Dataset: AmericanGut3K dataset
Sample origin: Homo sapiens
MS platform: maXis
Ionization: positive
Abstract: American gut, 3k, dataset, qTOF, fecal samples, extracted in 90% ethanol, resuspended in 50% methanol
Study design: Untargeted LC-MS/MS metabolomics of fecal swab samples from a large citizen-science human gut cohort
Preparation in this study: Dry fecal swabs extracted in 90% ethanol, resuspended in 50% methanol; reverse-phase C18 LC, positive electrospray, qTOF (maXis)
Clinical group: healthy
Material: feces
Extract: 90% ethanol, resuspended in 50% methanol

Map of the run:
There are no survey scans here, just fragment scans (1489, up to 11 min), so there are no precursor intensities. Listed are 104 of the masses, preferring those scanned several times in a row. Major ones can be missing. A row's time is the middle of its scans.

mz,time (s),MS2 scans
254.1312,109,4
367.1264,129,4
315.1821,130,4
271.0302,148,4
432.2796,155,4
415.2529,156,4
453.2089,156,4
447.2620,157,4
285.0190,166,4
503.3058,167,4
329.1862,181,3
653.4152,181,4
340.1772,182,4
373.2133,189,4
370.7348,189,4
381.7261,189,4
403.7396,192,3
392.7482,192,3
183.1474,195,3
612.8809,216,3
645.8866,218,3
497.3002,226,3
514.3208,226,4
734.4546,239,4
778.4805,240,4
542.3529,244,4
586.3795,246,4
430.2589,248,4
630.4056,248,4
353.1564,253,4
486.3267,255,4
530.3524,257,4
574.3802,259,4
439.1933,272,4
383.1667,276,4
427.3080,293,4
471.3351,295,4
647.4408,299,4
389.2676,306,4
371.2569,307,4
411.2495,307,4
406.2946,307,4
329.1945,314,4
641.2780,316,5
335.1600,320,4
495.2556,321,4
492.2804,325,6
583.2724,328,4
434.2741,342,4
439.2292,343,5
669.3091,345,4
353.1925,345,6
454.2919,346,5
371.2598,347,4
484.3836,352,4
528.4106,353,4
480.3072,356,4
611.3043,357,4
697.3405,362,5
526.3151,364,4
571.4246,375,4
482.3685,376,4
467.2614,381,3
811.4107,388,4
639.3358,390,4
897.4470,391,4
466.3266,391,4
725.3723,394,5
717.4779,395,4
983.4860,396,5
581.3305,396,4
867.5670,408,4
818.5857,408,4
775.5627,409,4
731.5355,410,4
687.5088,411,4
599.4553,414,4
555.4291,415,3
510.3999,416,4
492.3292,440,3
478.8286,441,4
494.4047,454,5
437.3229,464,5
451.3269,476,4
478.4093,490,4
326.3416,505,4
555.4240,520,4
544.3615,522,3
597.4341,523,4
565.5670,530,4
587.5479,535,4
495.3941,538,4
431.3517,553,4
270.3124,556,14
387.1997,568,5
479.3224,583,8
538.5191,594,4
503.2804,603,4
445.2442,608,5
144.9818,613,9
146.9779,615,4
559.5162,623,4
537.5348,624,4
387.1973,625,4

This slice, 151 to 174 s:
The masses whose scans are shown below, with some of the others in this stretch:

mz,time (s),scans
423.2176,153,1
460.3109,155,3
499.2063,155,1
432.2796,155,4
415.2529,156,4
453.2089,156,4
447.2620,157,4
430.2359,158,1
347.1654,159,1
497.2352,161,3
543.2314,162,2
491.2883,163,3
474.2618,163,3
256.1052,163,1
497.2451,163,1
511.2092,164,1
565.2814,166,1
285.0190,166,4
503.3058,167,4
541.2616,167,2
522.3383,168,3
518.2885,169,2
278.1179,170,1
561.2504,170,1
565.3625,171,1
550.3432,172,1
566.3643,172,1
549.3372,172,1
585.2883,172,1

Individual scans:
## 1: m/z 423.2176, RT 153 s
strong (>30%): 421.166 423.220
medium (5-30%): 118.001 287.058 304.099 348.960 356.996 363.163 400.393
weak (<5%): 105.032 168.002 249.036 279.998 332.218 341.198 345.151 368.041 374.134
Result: Best ion formula, uncertain: C26H32ClN2O+. This scan alone may not settle the call. Some main peaks are unassigned, so the spectrum may be mixed.

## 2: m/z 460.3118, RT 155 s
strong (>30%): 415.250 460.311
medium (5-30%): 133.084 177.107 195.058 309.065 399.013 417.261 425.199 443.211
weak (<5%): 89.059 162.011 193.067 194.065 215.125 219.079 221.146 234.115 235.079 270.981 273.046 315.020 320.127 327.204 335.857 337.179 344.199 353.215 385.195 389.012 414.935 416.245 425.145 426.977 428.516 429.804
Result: Best ion formula, uncertain: C20H46NO10+. This scan alone may not settle the call.

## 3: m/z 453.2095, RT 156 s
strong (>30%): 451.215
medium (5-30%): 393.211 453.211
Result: The ion is C18H38KO10+. This ion alone may not settle the call. Some main peaks are unassigned, so the spectrum may be mixed.

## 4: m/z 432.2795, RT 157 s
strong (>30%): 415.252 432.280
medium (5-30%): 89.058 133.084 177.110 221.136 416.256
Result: [M+NH4]+ of C18H38O10; best candidate, uncertain: Nonaethylene glycol, OCCOCCOCCOCCOCCOCCOCCOCCOCCO. This ion alone may not settle the call. Confidence 0.55.
Fragment ions: 415.252: C18H39O10+ (loss of NH3) | 432.280: precursor

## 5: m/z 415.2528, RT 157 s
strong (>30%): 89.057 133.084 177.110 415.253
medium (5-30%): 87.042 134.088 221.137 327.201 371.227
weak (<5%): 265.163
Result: Comes out with scan 4, and together they fit one molecule, C18H38O10, as [M+NH4]+ there and [M+H]+ here. That would make the ion C18H39O10+.

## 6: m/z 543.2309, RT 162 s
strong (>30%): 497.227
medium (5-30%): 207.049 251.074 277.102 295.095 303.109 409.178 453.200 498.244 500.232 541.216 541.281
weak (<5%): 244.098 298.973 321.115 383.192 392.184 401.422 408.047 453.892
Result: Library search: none. Ranked ion formulas (unconfirmed): C26H36N2NaO9+, score 0.28. Mass differences fit CH2O2 to 497.227.

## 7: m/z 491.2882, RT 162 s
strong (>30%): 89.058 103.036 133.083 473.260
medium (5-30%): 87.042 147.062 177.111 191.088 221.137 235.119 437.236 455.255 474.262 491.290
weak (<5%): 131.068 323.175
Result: Best ion formula, uncertain: C28H44O5P+. The call may need more than this one scan. Some main peaks are unassigned, so the spectrum may be mixed.

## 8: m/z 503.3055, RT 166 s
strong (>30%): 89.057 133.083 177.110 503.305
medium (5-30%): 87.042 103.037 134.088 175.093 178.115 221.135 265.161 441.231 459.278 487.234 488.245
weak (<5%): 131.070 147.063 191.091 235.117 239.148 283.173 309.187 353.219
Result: The ion is C22H47O12+. This scan alone may not settle the call. Some main peaks are unassigned, so the spectrum may be mixed.

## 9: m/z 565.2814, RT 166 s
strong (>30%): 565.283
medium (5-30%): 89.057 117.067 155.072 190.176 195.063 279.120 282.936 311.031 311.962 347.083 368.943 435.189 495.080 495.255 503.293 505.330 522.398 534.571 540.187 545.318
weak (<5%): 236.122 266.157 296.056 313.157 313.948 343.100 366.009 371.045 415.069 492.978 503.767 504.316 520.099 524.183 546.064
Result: Best ion formula, uncertain: C24H46NaO13+. This ion alone may not settle the call.

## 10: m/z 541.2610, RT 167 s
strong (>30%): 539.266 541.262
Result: Best ion formula, uncertain: C22H46KO12+. This ion alone may not settle the call.

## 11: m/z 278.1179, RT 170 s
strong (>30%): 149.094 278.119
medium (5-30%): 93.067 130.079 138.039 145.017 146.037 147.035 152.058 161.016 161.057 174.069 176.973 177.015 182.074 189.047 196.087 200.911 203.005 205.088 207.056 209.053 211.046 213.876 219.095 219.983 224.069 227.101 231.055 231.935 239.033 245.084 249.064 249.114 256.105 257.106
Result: The ion is C18H16NO2+. This scan alone may not settle the call.

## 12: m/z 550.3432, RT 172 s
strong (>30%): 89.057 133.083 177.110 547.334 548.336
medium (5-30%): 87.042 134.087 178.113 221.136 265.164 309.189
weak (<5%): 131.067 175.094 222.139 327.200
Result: The ion is C23H52NO13+. This scan alone may not settle the call. Some main peaks are unassigned, so the spectrum may be mixed.

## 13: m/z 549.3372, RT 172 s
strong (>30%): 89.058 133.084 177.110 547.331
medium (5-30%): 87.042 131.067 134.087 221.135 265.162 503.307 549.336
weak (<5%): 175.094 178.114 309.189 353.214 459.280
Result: Best ion formula, uncertain: C24H51O13+. The selected precursor is its M+2 isotope peak.

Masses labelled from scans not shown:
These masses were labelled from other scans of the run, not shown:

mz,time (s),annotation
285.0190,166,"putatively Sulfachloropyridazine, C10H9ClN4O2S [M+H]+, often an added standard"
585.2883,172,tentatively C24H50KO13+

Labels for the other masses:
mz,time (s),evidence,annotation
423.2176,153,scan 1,tentatively C26H32ClN2O+ (the spectrum may be mixed)
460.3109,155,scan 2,tentatively C20H46NO10+
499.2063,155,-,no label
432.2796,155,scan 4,"tentatively Nonaethylene glycol, C18H38O10 [M+NH4]+, usually a lab contaminant"
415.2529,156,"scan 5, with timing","probably [M+H]+ of the molecule that gives 432.2796 (tentatively Nonaethylene glycol), usually a lab contaminant"
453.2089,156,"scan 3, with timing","probably [M+K]+ of the molecule that gives 432.2796 (tentatively Nonaethylene glycol), usually a lab contaminant"
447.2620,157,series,"likely an ethoxylated polymer, in a series with steps of C2H4O"
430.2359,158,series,"likely an ethoxylated polymer, in a series with steps of C2H4O"
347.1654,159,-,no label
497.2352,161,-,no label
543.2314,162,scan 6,no label
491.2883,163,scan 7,"tentatively C28H44O5P+ (the spectrum may be mixed), in a PEG-type series, so probably a contaminant"
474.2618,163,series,"likely an ethoxylated polymer, in a series with steps of C2H4O"
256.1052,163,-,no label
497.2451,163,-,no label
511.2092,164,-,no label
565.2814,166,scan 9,tentatively C24H46NaO13+
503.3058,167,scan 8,probably C22H47O12+ (the spectrum may be mixed)
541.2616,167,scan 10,tentatively C22H46KO12+
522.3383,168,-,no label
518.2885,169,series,"likely an ethoxylated polymer, in a series with steps of C2H4O"
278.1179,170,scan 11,probably C18H16NO2+
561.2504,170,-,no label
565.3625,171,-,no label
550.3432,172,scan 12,probably C23H52NO13+ (the spectrum may be mixed)
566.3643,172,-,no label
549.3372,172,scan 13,perhaps an isotope peak of C24H51O13+

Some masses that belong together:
- At 155 s, 3 masses probably come from one molecule, tentatively Nonaethylene glycol (C18H38O10), usually a lab contaminant: 432.2796 [M+NH4]+, 415.2529 [M+H]+ and 453.2089 [M+K]+.